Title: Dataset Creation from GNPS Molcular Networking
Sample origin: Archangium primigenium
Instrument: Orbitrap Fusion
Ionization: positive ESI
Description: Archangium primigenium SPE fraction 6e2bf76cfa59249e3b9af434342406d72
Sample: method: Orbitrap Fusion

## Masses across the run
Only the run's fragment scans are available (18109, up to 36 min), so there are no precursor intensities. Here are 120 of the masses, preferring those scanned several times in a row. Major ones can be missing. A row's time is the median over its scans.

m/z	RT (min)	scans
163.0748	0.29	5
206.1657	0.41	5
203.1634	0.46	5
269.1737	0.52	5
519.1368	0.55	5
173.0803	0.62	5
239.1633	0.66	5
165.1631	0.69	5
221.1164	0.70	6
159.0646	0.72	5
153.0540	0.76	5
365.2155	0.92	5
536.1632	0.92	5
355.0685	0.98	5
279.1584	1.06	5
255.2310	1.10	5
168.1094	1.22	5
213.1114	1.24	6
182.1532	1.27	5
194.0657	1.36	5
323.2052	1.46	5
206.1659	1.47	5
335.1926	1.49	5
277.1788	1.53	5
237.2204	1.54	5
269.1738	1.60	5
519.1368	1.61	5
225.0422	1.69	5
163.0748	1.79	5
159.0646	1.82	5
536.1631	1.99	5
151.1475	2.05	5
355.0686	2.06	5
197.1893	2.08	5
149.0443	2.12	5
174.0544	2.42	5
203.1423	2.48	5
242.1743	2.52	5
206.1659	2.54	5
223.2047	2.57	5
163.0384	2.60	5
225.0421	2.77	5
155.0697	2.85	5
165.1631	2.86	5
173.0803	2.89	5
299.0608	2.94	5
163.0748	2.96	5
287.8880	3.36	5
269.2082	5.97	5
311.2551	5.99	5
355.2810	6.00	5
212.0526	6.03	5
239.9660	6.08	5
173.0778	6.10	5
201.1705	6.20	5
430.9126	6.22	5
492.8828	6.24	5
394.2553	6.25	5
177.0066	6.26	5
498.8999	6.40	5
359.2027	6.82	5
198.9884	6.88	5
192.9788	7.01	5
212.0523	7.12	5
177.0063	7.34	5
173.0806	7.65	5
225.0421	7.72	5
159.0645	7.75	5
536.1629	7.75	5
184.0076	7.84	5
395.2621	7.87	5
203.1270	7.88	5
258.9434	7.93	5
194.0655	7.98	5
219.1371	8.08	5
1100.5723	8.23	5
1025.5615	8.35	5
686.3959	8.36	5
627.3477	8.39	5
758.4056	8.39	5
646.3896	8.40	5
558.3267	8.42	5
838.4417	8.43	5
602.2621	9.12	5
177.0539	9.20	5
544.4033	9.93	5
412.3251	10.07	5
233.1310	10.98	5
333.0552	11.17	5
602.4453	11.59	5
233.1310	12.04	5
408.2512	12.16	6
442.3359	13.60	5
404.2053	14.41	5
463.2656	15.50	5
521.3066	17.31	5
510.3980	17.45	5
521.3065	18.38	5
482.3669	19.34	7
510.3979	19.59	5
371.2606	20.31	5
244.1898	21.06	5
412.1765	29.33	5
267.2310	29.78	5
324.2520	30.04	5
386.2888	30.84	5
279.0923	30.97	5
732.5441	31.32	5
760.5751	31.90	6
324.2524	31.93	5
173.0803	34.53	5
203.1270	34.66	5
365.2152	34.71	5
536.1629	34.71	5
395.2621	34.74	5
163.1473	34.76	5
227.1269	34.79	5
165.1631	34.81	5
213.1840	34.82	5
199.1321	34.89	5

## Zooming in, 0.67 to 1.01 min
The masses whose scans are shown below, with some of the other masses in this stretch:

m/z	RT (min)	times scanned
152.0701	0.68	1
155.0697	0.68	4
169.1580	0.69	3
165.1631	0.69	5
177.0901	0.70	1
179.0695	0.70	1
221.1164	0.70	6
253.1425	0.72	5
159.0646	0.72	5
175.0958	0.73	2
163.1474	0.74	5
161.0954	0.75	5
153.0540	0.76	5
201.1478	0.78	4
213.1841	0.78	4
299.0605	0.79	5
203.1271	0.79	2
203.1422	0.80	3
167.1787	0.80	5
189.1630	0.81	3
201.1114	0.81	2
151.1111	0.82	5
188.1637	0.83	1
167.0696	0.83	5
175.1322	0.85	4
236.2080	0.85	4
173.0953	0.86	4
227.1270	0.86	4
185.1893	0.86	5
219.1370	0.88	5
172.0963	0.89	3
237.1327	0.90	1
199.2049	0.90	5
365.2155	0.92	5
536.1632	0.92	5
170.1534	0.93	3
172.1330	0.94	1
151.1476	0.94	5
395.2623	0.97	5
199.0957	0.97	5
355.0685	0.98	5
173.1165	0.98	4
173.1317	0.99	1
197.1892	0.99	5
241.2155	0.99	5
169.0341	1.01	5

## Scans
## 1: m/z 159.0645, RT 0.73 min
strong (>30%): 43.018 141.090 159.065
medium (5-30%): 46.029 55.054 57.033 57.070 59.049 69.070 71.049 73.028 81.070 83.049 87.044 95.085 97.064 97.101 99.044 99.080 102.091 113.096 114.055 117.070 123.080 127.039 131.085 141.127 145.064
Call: Likely formula C7H10O4 ([M+H]+, ion C7H11O4+). Estimated probability 0.87.
Fragment ions: 43.018 C2H3O+; 55.054 C4H7+; 57.033 C3H5O+; 57.070 C4H9+; 59.049 C3H7O+; 69.070 C5H9+ loss of C2H2O4; 71.049 C4H7O+ loss of C3H4O3; 73.028 C3H5O2+ loss of C4H6O2; 81.070 C6H9+ loss of CH2O4; 83.049 C5H7O+ loss of C2H4O3; 87.044 C4H7O2+ loss of C3H4O2; 97.064 C6H9O+ loss of CH2O3; 99.044 C5H7O2+ loss of C2H4O2; 127.039 C6H7O3+ loss of CH4O; 159.065 C7H11O4+ precursor

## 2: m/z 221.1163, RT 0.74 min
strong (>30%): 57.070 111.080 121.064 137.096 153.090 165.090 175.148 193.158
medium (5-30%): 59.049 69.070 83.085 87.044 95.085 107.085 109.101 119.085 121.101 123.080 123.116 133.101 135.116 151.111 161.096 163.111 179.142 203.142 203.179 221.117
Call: Likely formula C13H16O3 ([M+H]+, ion C13H17O3+). Estimated probability 0.85.
Fragment ions: 57.070 C4H9+; 59.049 C3H7O+; 69.070 C5H9+; 83.085 C6H11+; 87.044 C4H7O2+; 95.085 C7H11+; 107.085 C8H11+; 109.101 C8H13+; 111.080 C7H11O+; 119.085 C9H11+; 121.064 C8H9O+; 121.101 C9H13+; 123.080 C8H11O+ loss of C5H6O2; 123.116 C9H15+ loss of C4H2O3; 135.116 C10H15+ loss of C3H2O3; 137.096 C9H13O+ loss of C4H4O2; 151.111 C10H15O+ loss of C3H2O2; 153.090 C9H13O2+ loss of C4H4O; 161.096 C11H13O+ loss of C2H4O2; 163.111 C11H15O+ loss of C2H2O2; 165.090 C10H13O2+ loss of C3H4O; 221.117 C13H17O3+ precursor

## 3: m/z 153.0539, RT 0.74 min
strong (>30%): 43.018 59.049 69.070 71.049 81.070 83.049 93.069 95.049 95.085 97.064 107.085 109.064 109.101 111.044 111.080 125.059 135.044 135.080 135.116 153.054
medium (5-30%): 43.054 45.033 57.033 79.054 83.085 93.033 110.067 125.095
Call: Likely formula C8H8O3 ([M+H]+, ion C8H9O3+). Estimated probability 0.89.
Fragment ions: 43.018 C2H3O+; 45.033 C2H5O+; 57.033 C3H5O+ loss of C5H4O2; 69.070 C5H9+ loss of C3O3; 71.049 C4H7O+ loss of C4H2O2; 79.054 C6H7+ loss of C2H2O3; 81.070 C6H9+ loss of C2O3; 83.049 C5H7O+ loss of C3H2O2; 93.033 C6H5O+ loss of C2H4O2; 95.049 C6H7O+ loss of C2H2O2; 97.064 C6H9O+ loss of C2O2; 109.064 C7H9O+ loss of CO2; 111.044 C6H7O2+ loss of C2H2O; 125.059 C7H9O2+ loss of CO; 135.044 C8H7O2+ loss of H2O; 153.054 C8H9O3+ precursor

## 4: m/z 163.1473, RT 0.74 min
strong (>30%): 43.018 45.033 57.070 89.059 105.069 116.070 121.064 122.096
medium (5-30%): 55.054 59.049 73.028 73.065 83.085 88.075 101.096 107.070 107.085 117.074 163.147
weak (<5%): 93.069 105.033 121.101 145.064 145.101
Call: Ion formula probably C12H19+. Another ion of the same compound would help confirm this. Some main peaks are unassigned, so the spectrum may be mixed.

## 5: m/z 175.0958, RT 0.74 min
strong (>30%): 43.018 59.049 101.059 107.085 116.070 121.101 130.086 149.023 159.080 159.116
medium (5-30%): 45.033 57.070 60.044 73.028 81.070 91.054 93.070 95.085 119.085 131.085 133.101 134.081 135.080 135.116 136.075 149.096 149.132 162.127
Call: Likely formula C8H14O4 ([M+H]+, ion C8H15O4+). Some main peaks are unassigned, so the spectrum may be mixed.

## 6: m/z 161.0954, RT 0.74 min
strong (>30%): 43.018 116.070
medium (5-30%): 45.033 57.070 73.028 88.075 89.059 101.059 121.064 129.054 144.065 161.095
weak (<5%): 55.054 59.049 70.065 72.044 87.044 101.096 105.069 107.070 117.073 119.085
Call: Ion formula probably C11H13O+. This spectrum alone may not be enough to confirm it. Some main peaks are unassigned, so the spectrum may be mixed.

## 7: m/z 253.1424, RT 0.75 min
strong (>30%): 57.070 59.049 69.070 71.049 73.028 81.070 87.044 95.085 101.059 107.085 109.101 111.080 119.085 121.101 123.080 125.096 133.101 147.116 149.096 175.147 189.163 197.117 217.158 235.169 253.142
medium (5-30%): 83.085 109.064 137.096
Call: Likely formula C14H20O4 ([M+H]+, ion C14H21O4+). Estimated probability 0.97.
Fragment ions: 57.070 C4H9+; 59.049 C3H7O+; 69.070 C5H9+; 71.049 C4H7O+; 73.028 C3H5O2+; 81.070 C6H9+; 83.085 C6H11+; 87.044 C4H7O2+; 95.085 C7H11+; 101.059 C5H9O2+; 107.085 C8H11+; 109.064 C7H9O+; 109.101 C8H13+; 111.080 C7H11O+; 119.085 C9H11+; 121.101 C9H13+; 123.080 C8H11O+; 125.096 C8H13O+; 137.096 C9H13O+; 147.116 C11H15+; 149.096 C10H13O+; 175.147 C13H19+ loss of CH2O4; 197.117 C11H17O3+ loss of C3H4O; 253.142 C14H21O4+ precursor

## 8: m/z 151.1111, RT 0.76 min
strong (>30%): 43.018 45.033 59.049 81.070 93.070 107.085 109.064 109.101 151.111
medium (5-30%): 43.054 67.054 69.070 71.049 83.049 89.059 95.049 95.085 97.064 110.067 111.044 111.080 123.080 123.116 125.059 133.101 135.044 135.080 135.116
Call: The ion is C10H15O+. Estimated probability 1.00.
Fragment ions: 43.018 C2H3O+; 43.054 C3H7+; 45.033 C2H5O+; 59.049 C3H7O+ loss of C7H8; 67.054 C5H7+ loss of C5H8O; 69.070 C5H9+ loss of C5H6O; 71.049 C4H7O+ loss of C6H8; 81.070 C6H9+ loss of C4H6O; 83.049 C5H7O+ loss of C5H8; 93.070 C7H9+ loss of C3H6O; 95.049 C6H7O+ loss of C4H8; 95.085 C7H11+ loss of C3H4O; 97.064 C6H9O+ loss of C4H6; 107.085 C8H11+ loss of C2H4O; 109.064 C7H9O+ loss of C3H6; 109.101 C8H13+ loss of C2H2O; 111.080 C7H11O+ loss of C3H4; 123.080 C8H11O+ loss of C2H4; 123.116 C9H15+ loss of CO; 135.080 C9H11O+ loss of CH4; 151.111 C10H15O+ precursor

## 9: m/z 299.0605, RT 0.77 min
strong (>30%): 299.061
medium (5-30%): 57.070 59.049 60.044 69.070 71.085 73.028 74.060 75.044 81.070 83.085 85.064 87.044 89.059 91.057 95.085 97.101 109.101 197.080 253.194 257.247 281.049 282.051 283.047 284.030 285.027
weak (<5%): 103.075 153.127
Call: Losses from the precursor: H2O to 281.049. Fragments with one fitting formula: 97.101 C7H13+, 95.085 C7H11+, 89.059 C4H9O2+, 87.044 C4H7O2+, 85.064 C5H9O+, 83.085 C6H11+, 81.070 C6H9+, 75.044 C3H7O2+, 74.060 C3H8NO+, 73.028 C3H5O2+, 71.085 C5H11+, 69.070 C5H9+, 60.044 C2H6NO+, 59.049 C3H7O+, 57.070 C4H9+. No confident formula. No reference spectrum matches.

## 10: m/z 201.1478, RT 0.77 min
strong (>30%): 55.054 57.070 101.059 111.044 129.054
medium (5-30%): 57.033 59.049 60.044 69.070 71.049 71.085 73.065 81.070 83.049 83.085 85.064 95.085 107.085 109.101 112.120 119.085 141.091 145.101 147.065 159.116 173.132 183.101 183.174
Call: The ion is C11H21O3+. Estimated probability 0.97.
Fragment ions: 55.054 C4H7+; 57.033 C3H5O+; 57.070 C4H9+; 59.049 C3H7O+; 69.070 C5H9+; 71.049 C4H7O+; 71.085 C5H11+; 73.065 C4H9O+; 81.070 C6H9+; 83.049 C5H7O+; 83.085 C6H11+; 85.064 C5H9O+; 95.085 C7H11+; 101.059 C5H9O2+; 107.085 C8H11+; 109.101 C8H13+ loss of C3H8O3; 119.085 C9H11+; 129.054 C6H9O3+ loss of C5H12; 141.091 C8H13O2+ loss of C3H8O

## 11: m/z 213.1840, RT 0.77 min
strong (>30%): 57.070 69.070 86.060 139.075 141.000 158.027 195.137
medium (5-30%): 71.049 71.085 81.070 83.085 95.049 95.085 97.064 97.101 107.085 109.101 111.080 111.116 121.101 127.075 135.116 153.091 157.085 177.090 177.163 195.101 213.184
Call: Likely formula C13H24O2 ([M+H]+, ion C13H25O2+). Estimated probability 0.99.
Fragment ions: 57.070 C4H9+; 69.070 C5H9+; 71.049 C4H7O+; 71.085 C5H11+; 81.070 C6H9+; 83.085 C6H11+; 95.049 C6H7O+; 95.085 C7H11+; 97.064 C6H9O+; 97.101 C7H13+; 107.085 C8H11+; 109.101 C8H13+; 111.080 C7H11O+; 111.116 C8H15+; 127.075 C7H11O2+ loss of C6H14; 135.116 C10H15+; 177.163 C13H21+ loss of 2 H2O; 213.184 C13H25O2+ precursor

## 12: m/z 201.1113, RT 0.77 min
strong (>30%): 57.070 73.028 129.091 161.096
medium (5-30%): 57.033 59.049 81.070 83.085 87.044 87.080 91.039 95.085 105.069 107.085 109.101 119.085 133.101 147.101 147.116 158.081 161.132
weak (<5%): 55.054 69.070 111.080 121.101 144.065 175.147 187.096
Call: The ion is C10H17O4+. Estimated probability 0.97.
Fragment ions: 57.033 C3H5O+; 57.070 C4H9+; 59.049 C3H7O+; 73.028 C3H5O2+; 81.070 C6H9+; 83.085 C6H11+; 87.044 C4H7O2+; 87.080 C5H11O+; 91.039 C3H7O3+; 95.085 C7H11+; 105.069 C8H9+; 107.085 C8H11+ loss of C2H6O4; 109.101 C8H13+ loss of C2H4O4; 119.085 C9H11+; 121.101 C9H13+ loss of CH4O4; 129.091 C7H13O2+ loss of C3H4O2; 147.101 C7H15O3+ loss of C3H2O; 187.096 C9H15O4+ loss of CH2

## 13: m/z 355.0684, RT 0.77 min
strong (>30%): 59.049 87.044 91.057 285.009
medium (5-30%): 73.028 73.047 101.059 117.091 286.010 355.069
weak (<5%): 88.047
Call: Fragments with one fitting formula: 117.091 C6H13O2+, 101.059 C5H9O2+, 87.044 C4H7O2+, 73.028 C3H5O2+, 59.049 C3H7O+. No confident formula. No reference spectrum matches.

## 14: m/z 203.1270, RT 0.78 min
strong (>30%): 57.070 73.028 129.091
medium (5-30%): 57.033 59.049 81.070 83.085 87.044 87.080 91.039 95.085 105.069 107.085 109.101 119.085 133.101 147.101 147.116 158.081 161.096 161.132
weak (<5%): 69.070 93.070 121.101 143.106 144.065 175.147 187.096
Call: Likely formula C10H18O4 ([M+H]+, ion C10H19O4+). Estimated probability 0.86.
Fragment ions: 57.033 C3H5O+; 57.070 C4H9+; 59.049 C3H7O+; 69.070 C5H9+; 73.028 C3H5O2+; 81.070 C6H9+; 83.085 C6H11+; 87.044 C4H7O2+; 87.080 C5H11O+; 91.039 C3H7O3+; 95.085 C7H11+; 105.069 C8H9+; 107.085 C8H11+; 109.101 C8H13+ loss of C2H6O4; 119.085 C9H11+; 121.101 C9H13+; 129.091 C7H13O2+ loss of C3H6O2; 147.101 C7H15O3+ loss of C3H4O; 187.096 C9H15O4+ loss of CH4

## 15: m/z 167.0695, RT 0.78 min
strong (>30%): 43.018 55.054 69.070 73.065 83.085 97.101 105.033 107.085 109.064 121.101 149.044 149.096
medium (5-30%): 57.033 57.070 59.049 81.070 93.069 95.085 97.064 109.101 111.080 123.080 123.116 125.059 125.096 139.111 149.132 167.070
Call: Likely formula C9H10O3 ([M+H]+, ion C9H11O3+). Estimated probability 0.98.
Fragment ions: 43.018 C2H3O+; 55.054 C4H7+; 57.033 C3H5O+; 59.049 C3H7O+; 69.070 C5H9+ loss of C4H2O3; 81.070 C6H9+ loss of C3H2O3; 83.085 C6H11+ loss of C3O3; 93.069 C7H9+ loss of C2H2O3; 95.085 C7H11+ loss of C2O3; 97.064 C6H9O+ loss of C3H2O2; 105.033 C7H5O+ loss of C2H6O2; 109.064 C7H9O+ loss of C2H2O2; 111.080 C7H11O+ loss of C2O2; 123.080 C8H11O+ loss of CO2; 125.059 C7H9O2+ loss of C2H2O; 167.070 C9H11O3+ precursor

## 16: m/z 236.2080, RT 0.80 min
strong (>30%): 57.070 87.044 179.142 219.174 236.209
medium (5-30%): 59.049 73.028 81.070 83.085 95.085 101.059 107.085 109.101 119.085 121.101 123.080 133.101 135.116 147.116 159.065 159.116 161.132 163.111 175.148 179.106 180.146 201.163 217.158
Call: Likely formula C16H26O ([M+H]+, ion C16H27O+). The selected precursor is its M+1 isotope peak. Estimated probability 0.88.

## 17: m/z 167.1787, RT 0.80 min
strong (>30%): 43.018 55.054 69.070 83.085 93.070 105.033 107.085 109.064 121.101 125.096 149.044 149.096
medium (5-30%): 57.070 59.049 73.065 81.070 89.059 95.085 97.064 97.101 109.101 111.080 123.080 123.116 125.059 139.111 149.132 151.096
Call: The ion is C12H23+.

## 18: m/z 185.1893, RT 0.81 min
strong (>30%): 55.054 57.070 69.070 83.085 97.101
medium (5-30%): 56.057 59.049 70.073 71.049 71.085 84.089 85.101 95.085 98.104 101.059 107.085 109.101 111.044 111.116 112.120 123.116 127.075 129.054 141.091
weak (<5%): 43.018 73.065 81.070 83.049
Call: Likely formula C12H24O ([M+H]+, ion C12H25O+). Estimated probability 0.95.
Fragment ions: 43.018 C2H3O+; 55.054 C4H7+; 57.070 C4H9+; 59.049 C3H7O+; 69.070 C5H9+; 71.049 C4H7O+; 71.085 C5H11+; 73.065 C4H9O+; 81.070 C6H9+; 83.085 C6H11+; 85.101 C6H13+; 95.085 C7H11+; 97.101 C7H13+ loss of C5H12O; 111.116 C8H15+ loss of C4H10O; 123.116 C9H15+

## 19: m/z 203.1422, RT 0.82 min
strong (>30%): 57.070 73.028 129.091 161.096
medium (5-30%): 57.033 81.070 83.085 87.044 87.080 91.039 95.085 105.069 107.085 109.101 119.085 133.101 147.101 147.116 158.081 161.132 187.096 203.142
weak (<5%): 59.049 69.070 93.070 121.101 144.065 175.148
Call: The ion is C14H19O+.

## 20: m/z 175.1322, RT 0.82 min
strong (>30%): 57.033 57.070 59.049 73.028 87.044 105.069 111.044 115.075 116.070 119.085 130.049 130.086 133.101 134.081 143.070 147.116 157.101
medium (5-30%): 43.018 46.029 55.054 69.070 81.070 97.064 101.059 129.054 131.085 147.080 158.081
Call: Likely formula C9H18O3 ([M+H]+, ion C9H19O3+).

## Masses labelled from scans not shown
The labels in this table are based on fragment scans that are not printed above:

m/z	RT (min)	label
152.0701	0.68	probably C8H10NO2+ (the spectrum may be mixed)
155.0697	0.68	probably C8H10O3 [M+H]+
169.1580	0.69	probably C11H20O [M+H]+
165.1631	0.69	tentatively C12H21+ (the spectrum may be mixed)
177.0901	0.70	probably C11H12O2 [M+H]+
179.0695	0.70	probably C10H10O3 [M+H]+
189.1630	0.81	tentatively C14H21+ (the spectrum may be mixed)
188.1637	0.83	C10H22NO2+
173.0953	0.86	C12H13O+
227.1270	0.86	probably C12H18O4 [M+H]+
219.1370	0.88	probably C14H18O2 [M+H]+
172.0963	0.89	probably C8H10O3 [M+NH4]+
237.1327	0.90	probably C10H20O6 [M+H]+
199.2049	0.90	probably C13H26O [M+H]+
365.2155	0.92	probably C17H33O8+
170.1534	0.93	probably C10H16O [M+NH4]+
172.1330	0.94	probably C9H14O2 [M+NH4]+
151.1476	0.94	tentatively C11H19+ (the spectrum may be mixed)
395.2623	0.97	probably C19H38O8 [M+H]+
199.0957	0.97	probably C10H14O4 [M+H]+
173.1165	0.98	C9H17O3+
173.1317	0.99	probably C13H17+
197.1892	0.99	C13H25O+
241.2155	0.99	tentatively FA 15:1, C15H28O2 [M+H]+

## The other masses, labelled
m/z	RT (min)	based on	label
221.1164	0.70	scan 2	probably C13H16O3 [M+H]+
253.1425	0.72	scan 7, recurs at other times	probably C14H20O4 [M+H]+ (perhaps background, or a peak's tail)
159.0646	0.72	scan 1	probably C7H10O4 [M+H]+
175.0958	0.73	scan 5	probably C8H14O4 [M+H]+ (the spectrum may be mixed)
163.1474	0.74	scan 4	tentatively C12H19+ (the spectrum may be mixed)
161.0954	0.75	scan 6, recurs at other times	tentatively C11H13O+ (the spectrum may be mixed) (perhaps background, or a peak's tail)
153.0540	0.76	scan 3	probably C8H8O3 [M+H]+
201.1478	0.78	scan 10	C11H21O3+
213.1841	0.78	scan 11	probably C13H24O2 [M+H]+
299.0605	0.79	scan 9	not assigned
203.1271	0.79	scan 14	probably C10H18O4 [M+H]+
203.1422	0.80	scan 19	probably C14H19O+
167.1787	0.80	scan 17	probably C12H23+
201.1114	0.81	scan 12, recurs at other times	C10H17O4+ (perhaps background, or a peak's tail)
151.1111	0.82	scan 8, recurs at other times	C10H15O+ (perhaps background, or a peak's tail)
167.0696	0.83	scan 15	probably C9H10O3 [M+H]+
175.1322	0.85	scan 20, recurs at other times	probably C9H18O3 [M+H]+ (perhaps background, or a peak's tail)
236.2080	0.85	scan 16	perhaps an isotope peak of C16H27O+
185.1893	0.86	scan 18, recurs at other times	probably C12H24O [M+H]+ (perhaps background, or a peak's tail)
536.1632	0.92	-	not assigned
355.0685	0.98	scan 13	not assigned
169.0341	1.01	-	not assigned